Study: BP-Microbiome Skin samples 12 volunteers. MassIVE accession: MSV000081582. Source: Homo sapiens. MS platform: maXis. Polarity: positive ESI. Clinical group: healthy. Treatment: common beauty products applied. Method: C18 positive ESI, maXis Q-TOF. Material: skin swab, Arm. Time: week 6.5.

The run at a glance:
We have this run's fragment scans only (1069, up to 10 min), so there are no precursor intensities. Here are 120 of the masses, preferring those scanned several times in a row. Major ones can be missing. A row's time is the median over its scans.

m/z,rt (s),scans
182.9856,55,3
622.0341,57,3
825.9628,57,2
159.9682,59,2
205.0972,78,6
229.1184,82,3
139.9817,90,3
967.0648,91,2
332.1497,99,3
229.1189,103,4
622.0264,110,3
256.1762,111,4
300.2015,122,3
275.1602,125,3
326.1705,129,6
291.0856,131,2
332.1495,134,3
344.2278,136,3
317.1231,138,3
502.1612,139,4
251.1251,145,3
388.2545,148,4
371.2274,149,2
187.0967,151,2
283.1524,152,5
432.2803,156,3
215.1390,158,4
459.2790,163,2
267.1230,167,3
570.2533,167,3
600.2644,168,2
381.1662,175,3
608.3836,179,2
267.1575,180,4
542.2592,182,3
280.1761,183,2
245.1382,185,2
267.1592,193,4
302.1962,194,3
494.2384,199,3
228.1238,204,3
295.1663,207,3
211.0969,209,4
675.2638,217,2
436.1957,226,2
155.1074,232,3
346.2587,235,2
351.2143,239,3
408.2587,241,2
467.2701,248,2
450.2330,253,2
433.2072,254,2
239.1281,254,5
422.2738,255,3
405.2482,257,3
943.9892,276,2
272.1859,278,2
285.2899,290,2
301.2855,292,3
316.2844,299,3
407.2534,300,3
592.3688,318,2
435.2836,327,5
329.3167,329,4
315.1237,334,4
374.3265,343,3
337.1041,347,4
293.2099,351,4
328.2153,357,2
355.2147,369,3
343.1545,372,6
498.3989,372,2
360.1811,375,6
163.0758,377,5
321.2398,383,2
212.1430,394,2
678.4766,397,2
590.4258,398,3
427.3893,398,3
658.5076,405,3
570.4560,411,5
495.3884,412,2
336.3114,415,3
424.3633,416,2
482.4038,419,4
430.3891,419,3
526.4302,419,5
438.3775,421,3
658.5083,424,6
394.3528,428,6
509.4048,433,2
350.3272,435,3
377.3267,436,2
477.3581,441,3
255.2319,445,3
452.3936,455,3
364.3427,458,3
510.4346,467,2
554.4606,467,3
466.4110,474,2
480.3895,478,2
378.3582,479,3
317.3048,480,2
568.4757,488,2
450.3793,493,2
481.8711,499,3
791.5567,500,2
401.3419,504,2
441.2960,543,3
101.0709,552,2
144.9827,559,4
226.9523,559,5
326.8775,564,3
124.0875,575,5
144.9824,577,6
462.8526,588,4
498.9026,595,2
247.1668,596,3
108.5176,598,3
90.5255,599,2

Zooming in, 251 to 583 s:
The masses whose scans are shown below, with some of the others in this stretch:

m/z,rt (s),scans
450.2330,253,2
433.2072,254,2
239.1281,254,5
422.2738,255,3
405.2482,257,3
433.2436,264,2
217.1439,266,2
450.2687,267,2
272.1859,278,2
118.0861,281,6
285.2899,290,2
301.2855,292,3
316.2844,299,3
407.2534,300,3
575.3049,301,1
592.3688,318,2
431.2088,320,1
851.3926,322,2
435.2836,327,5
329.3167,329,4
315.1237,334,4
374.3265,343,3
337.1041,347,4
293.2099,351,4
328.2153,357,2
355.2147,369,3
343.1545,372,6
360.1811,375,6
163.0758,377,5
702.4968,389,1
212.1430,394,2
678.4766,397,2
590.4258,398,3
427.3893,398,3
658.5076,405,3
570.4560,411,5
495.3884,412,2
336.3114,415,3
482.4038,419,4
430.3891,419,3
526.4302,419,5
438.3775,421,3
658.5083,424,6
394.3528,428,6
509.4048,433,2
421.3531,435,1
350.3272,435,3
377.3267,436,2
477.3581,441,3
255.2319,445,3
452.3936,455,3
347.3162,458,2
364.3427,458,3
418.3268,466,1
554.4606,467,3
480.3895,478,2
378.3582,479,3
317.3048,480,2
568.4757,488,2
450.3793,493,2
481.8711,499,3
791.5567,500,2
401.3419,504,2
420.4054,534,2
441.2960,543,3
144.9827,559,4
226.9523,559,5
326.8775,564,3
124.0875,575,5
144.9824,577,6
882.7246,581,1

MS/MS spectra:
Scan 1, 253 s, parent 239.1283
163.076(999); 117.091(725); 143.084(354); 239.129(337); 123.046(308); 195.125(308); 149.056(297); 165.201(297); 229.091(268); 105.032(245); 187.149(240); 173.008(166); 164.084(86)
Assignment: Ion formula probably C13H19O4+.

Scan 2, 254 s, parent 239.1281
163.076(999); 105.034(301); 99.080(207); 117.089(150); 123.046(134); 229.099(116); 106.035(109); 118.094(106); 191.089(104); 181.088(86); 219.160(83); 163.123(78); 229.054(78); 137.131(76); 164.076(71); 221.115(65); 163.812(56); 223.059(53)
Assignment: Ion C13H19O4+, likely [M+H]+ of C13H18O4; structure open.
Peaks:
- 99.080 = C6H11O+
- 105.034 = C7H5O+
- 137.131 = C10H17+
- 163.076 = C10H11O2+ (C3H8O2 lost)
- 221.115 = C13H17O3+ (H2O lost)
Structure candidates for C13H18O4 [M+H]+, most likely first:
- 1-(2-hydroxypropoxy)propan-2-yl benzoate, CC(O)COCC(C)OC(=O)c1ccccc1 0.46
- 1-(1-hydroxypropan-2-yloxy)propan-2-yl benzoate, CC(CO)OCC(C)OC(=O)c1ccccc1 0.10
- something else 0.44

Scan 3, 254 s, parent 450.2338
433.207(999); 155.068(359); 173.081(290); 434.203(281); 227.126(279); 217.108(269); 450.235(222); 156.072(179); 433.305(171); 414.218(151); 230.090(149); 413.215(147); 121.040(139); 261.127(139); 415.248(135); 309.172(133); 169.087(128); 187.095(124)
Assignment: Ion formula probably C20H36NO10+. Likely class: Carboxylic acids and derivatives. This scan alone may not settle the call.
Peaks:
- 169.087 = C9H13O3+
- 173.081 = C8H13O4+
- 187.095 = C9H15O4+
- 217.108 = C10H17O5+
- 227.126 = C12H19O4+
- 309.172 = C17H25O5+
- 433.207 = C20H33O10+ (NH3 lost)
- 434.203 = C19H32NO10+ (CH4 lost)
- 450.235 = C20H36NO10+ precursor

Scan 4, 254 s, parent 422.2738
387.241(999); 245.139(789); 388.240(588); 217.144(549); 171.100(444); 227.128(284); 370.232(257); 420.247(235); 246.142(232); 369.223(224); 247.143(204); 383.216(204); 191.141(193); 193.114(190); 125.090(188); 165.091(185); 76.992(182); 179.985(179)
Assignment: Composition C20H40NO8+; not identified further. This scan alone may not settle the call.

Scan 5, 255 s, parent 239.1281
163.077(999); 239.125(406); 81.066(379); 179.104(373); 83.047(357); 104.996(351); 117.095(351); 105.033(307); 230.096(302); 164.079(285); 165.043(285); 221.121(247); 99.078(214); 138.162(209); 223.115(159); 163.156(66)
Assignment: Composition C13H19O4+; not identified further. This scan alone may not settle the call. Much of the strong signal is not assigned to this ion.

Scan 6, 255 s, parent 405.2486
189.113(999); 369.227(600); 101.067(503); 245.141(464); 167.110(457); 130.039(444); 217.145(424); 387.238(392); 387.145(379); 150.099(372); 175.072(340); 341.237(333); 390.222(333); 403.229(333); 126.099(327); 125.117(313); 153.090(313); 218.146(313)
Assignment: Ion formula probably C21H35F2O5+. This scan alone may not settle the call. Much of the strong signal is not assigned to this ion.

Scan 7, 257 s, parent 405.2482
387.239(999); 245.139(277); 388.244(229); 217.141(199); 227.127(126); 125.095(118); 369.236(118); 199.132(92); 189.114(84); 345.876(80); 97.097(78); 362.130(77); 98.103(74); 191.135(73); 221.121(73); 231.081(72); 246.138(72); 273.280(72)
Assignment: Ion formula probably C21H35F2O5+. This scan alone may not settle the call.

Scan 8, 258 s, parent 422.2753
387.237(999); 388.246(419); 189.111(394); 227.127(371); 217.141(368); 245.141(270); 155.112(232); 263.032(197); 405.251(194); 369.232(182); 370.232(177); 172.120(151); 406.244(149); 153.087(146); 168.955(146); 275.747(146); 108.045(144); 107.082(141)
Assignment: Ion formula probably C21H38F2NO5+. This scan alone may not settle the call.
Peaks:
- 189.111 = C9H17O4+
- 227.127 = C12H19O4+
- 387.237 = C21H33F2O4+ (H2O + NH3 lost)
- 388.246 = C20H35FNO5+ (CH3F lost)

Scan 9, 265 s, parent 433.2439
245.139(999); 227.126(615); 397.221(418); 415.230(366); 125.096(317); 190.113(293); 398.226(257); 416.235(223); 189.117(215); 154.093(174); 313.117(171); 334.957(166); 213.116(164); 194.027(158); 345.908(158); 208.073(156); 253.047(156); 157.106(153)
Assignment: Ion formula probably C21H37O9+.

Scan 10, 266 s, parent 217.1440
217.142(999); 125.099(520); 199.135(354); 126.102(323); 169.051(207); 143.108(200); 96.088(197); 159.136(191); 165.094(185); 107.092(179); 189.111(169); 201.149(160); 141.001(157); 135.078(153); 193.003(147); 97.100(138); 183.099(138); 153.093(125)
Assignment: Ion formula probably C11H21O4+.

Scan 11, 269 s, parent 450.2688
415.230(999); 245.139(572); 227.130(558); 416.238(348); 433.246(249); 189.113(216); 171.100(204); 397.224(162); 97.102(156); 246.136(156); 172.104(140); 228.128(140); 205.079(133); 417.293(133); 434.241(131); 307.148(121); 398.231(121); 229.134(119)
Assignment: Composition C21H40NO9+; not identified further. Likely class: Glycerolipids. This scan alone may not settle the call.
Peaks:
- 97.102 = C7H13+
- 171.100 = C9H15O3+
- 189.113 = C9H17O4+
- 245.139 = C12H21O5+
- 397.224 = C21H33O7+ (2 H2O + NH3 lost)
- 415.230 = C21H35O8+ (H2O + NH3 lost)
- 433.246 = C21H37O9+ (NH3 lost)
- 434.241 = C20H36NO9+ (CH4 lost)

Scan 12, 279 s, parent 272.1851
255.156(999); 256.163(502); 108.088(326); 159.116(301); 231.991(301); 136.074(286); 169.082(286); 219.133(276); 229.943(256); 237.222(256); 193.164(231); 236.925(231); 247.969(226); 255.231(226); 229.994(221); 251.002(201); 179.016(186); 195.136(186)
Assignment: Ion formula probably C14H26NO4+. This scan alone may not settle the call. Much of the strong signal is not assigned to this ion.

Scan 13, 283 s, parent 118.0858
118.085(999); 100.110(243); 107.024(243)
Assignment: Ion formula probably C5H12NO2+. This scan alone may not settle the call.

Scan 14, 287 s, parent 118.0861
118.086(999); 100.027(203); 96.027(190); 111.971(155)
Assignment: Ion formula probably C5H12NO2+.

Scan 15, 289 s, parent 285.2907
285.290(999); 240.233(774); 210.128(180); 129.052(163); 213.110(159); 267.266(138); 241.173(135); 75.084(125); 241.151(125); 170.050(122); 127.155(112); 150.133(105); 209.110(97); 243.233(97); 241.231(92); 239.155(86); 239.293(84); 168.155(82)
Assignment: Ion formula probably C17H37N2O+. This scan alone may not settle the call.

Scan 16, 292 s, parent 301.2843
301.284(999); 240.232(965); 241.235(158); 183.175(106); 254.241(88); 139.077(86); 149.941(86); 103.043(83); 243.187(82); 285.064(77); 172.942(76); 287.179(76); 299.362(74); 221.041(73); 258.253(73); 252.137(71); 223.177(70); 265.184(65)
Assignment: Ion formula probably C17H37N2O2+.
Peaks:
- 183.175 = C12H23O+
- 240.232 = C15H30NO+ (C2H7NO lost)
- 301.284 = C17H37N2O2+ precursor
Structure candidates for C17H36N2O2 [M+H]+, most likely first:
- lauramidopropyl dimethylamine oxide, CCCCCCCCCCCC(=O)NCCC[N+](C)(C)[O-] 0.38
- N-[3-(2-hydroxyethylamino)propyl]dodecanamide, CCCCCCCCCCCC(=O)NCCCNCCO 0.04
- something else 0.58

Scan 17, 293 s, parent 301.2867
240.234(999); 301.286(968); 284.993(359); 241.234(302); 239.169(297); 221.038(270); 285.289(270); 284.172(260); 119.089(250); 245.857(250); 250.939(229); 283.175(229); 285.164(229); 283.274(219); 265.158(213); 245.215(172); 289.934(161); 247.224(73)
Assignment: Ion formula probably C17H37N2O2+. This scan alone may not settle the call. Much of the strong signal is not assigned to this ion.

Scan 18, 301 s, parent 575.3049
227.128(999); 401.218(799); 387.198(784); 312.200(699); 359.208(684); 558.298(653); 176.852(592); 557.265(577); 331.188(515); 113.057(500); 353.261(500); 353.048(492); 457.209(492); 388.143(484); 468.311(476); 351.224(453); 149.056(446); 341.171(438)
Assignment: Formula only (level 4): ion C31H37F2N8O+; adduct uncertain.
Peaks:
- 227.128 = C13H15N4+
- 312.200 = C15H24F2N5+

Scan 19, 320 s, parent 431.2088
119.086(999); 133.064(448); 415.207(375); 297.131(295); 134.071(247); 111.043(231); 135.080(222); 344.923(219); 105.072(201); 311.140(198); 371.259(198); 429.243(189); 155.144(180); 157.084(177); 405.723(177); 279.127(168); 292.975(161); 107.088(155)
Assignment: Ion formula probably C24H31O7+. This scan alone may not settle the call. Much of the strong signal is not assigned to this ion.

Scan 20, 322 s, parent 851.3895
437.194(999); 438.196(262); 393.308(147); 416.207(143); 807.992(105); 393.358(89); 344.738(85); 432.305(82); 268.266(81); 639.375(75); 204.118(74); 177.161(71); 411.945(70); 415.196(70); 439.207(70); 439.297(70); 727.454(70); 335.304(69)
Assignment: Tentatively Dimethyldibenzylidene sorbitol, Cc1ccc(C2OC3COC(c4ccc(C)c(C)c4)OC3C(C(O)CO)O2)cc1C or a related isomer (C24H30O6, [2M+Na]+). Another ion of the same compound would help confirm this.

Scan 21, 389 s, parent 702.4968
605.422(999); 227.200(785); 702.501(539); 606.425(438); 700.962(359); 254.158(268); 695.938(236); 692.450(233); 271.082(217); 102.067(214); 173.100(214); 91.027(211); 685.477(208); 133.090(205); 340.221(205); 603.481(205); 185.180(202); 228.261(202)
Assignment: Ranked ion formulas (unconfirmed): C38H72NO8S+, score 0.12.

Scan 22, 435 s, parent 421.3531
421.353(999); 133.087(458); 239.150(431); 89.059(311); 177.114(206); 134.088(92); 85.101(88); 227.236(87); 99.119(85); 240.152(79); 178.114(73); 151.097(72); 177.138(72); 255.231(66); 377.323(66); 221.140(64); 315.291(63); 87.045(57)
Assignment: Ion C23H49O6+, likely [M+H]+ of C23H48O6; structure open. Likely class: Organooxygen compounds.
Peaks:
- 85.101 = C6H13+
- 87.045 = C4H7O2+
- 151.097 = C6H15O4+
- 227.236 = C15H31O+
- 239.150 = C10H23O6+
- 315.291 = C19H39O3+
- 377.323 = C21H45O5+ (C2H4O lost)
- 421.353 = C23H49O6+ precursor
Structure candidates for C23H48O6 [M+H]+, most likely first:
- 2-[2-[2-[2-(2-tridecoxyethoxy)ethoxy]ethoxy]ethoxy]ethanol, CCCCCCCCCCCCCOCCOCCOCCOCCOCCO 0.46
- CC(C)CC(C)CC(C)CC(C)COCCOCCOCCOCCOCCO 0.04
- CC(C)CC(C)CCCC(C)CCOCCOCCOCCOCCOCCO 0.03
- something else 0.47

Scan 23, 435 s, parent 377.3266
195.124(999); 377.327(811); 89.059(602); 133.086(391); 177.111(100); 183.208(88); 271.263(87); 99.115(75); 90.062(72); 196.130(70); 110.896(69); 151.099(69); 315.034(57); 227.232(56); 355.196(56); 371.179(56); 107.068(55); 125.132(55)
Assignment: Ion C21H45O5+, likely [M+H]+ of C21H44O5; structure open. Likely class: Organooxygen compounds.
Peaks:
- 99.115 = C7H15+
- 125.132 = C9H17+
- 195.124 = C8H19O5+
- 271.263 = C17H35O2+
- 377.327 = C21H45O5+ precursor
Structure candidates for C21H44O5 [M+H]+, most likely first:
- 2-[2-[2-(2-tridecoxyethoxy)ethoxy]ethoxy]ethanol, CCCCCCCCCCCCCOCCOCCOCCOCCO 0.43
- 2-[2-[2-[2-(11-methyldodecoxy)ethoxy]ethoxy]ethoxy]ethanol, CC(C)CCCCCCCCCCOCCOCCOCCOCCO 0.05
- something else 0.52

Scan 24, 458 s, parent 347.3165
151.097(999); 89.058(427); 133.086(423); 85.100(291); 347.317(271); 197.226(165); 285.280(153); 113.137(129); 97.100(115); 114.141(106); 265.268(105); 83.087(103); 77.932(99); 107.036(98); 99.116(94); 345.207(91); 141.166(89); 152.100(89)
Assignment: Ion formula probably C20H43O4+.
Peaks:
- 83.087 = C6H11+
- 85.100 = C6H13+
- 97.100 = C7H13+
- 99.116 = C7H15+
- 151.097 = C6H15O4+
- 197.226 = C14H29+
- 285.280 = C18H37O2+ (C2H6O2 lost)
- 347.317 = C20H43O4+ precursor

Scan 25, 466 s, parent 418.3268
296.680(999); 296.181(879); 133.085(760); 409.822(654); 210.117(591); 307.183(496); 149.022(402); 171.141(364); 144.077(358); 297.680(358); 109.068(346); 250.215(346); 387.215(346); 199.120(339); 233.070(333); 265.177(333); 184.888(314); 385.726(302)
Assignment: No annotation.

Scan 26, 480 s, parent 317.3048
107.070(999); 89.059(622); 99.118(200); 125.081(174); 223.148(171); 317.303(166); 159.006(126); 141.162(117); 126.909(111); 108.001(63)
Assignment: Ion C19H41O3+, likely [M+H]+ of C19H40O3; structure open.
Peaks:
- 99.118 = C7H15+
- 107.070 = C4H11O3+
- 317.303 = C19H41O3+ precursor
Structure candidates for C19H40O3 [M+H]+, most likely first:
- 2-(2-pentadecoxyethoxy)ethanol, CCCCCCCCCCCCCCCOCCOCCO 0.15
- something else 0.85

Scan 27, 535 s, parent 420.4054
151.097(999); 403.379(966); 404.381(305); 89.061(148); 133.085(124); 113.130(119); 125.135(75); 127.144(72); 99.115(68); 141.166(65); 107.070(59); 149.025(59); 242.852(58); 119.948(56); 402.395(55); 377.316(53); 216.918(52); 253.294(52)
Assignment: Ion C24H54NO4+, likely [M+NH4]+ of C24H50O4; structure open.
Peaks:
- 99.115 = C7H15+
- 107.070 = C4H11O3+
- 151.097 = C6H15O4+
- 402.395 = C24H52NO3+ (H2O lost)
- 403.379 = C24H51O4+ (NH3 lost)
Structure candidates for C24H50O4 [M+NH4]+, most likely first:
- 2-[2-(2-octadecoxyethoxy)ethoxy]ethanol, CCCCCCCCCCCCCCCCCCOCCOCCOCCO 0.50
- CC(C)CCCCCCCCCCCCCCCOCCOCCOCCO (in silico) 0.03
- something else 0.47

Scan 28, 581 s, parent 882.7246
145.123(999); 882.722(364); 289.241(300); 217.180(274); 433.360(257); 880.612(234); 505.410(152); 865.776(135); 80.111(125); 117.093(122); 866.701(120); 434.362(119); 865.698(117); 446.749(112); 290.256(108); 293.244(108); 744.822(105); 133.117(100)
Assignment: Losses from the precursor: NH3 to 865.698.

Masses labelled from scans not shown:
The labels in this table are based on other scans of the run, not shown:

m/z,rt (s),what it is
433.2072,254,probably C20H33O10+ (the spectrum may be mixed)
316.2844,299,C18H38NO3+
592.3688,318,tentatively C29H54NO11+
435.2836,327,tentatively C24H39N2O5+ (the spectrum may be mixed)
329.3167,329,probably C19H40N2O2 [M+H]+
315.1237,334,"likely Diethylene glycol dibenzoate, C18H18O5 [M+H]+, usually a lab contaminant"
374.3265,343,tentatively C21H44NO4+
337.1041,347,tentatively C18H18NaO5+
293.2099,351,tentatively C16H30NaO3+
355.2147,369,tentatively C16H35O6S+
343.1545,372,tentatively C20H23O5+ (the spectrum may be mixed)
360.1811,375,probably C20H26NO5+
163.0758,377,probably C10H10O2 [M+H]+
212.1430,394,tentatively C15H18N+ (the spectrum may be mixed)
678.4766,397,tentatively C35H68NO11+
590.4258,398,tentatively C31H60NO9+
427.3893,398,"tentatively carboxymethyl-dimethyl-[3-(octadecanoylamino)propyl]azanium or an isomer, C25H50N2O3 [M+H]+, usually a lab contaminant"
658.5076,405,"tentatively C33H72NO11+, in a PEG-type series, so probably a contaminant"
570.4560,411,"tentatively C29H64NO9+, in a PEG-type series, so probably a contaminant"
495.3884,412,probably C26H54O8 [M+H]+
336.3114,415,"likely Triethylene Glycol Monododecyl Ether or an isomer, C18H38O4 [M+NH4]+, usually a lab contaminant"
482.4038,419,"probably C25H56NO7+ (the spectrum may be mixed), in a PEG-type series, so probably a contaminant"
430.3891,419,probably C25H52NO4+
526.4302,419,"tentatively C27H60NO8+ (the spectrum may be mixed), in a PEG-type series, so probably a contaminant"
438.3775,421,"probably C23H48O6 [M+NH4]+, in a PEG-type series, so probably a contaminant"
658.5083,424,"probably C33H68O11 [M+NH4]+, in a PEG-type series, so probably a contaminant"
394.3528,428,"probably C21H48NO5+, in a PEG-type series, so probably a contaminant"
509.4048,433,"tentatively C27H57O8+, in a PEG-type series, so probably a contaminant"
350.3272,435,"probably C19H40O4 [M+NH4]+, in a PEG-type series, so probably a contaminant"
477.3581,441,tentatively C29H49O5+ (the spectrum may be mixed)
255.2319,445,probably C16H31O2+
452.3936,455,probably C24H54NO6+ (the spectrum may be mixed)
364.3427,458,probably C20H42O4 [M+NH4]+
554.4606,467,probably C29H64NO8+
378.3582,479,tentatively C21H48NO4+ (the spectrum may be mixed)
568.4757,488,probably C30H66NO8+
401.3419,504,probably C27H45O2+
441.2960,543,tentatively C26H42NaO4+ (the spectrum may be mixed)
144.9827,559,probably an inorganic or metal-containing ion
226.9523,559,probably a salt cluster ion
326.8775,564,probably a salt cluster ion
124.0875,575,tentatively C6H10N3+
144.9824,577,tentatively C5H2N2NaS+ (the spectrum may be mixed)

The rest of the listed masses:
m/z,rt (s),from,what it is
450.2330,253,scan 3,tentatively C20H36NO10+
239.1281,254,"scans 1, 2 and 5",probably C13H18O4 [M+H]+
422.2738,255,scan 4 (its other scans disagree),probably C20H40NO8+
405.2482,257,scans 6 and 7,tentatively C21H35F2O5+ (the spectrum may be mixed)
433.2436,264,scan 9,tentatively C21H37O9+
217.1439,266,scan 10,tentatively C11H21O4+
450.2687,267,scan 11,probably C21H40NO9+
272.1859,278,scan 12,tentatively C14H26NO4+ (the spectrum may be mixed)
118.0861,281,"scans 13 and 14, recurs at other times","tentatively C5H12NO2+ (perhaps background, or a peak's tail)"
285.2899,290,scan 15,tentatively C17H37N2O+
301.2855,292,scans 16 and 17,tentatively C17H37N2O2+
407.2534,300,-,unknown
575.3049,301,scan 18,C31H37F2N8O+
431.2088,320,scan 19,tentatively C24H31O7+ (the spectrum may be mixed)
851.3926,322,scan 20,"tentatively Dimethyldibenzylidene sorbitol or an isomer, C24H30O6 [2M+Na]+"
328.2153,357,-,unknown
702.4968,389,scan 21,unknown
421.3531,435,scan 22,"probably C23H48O6 [M+H]+, in a PEG-type series, so probably a contaminant"
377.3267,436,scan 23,"probably C21H44O5 [M+H]+, in a PEG-type series, so probably a contaminant"
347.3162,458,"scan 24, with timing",probably [M+H]+ of the molecule that gives 364.3427 (C20H42O4)
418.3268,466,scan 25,unknown
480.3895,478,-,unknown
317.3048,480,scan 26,probably C19H40O3 [M+H]+
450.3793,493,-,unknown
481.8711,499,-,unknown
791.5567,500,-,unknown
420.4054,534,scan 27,probably C24H50O4 [M+NH4]+
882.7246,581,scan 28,unknown

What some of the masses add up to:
- At 458 s, 2 masses probably come from one molecule, C20H42O4: 364.3427 [M+NH4]+ and 347.3162 [M+H]+.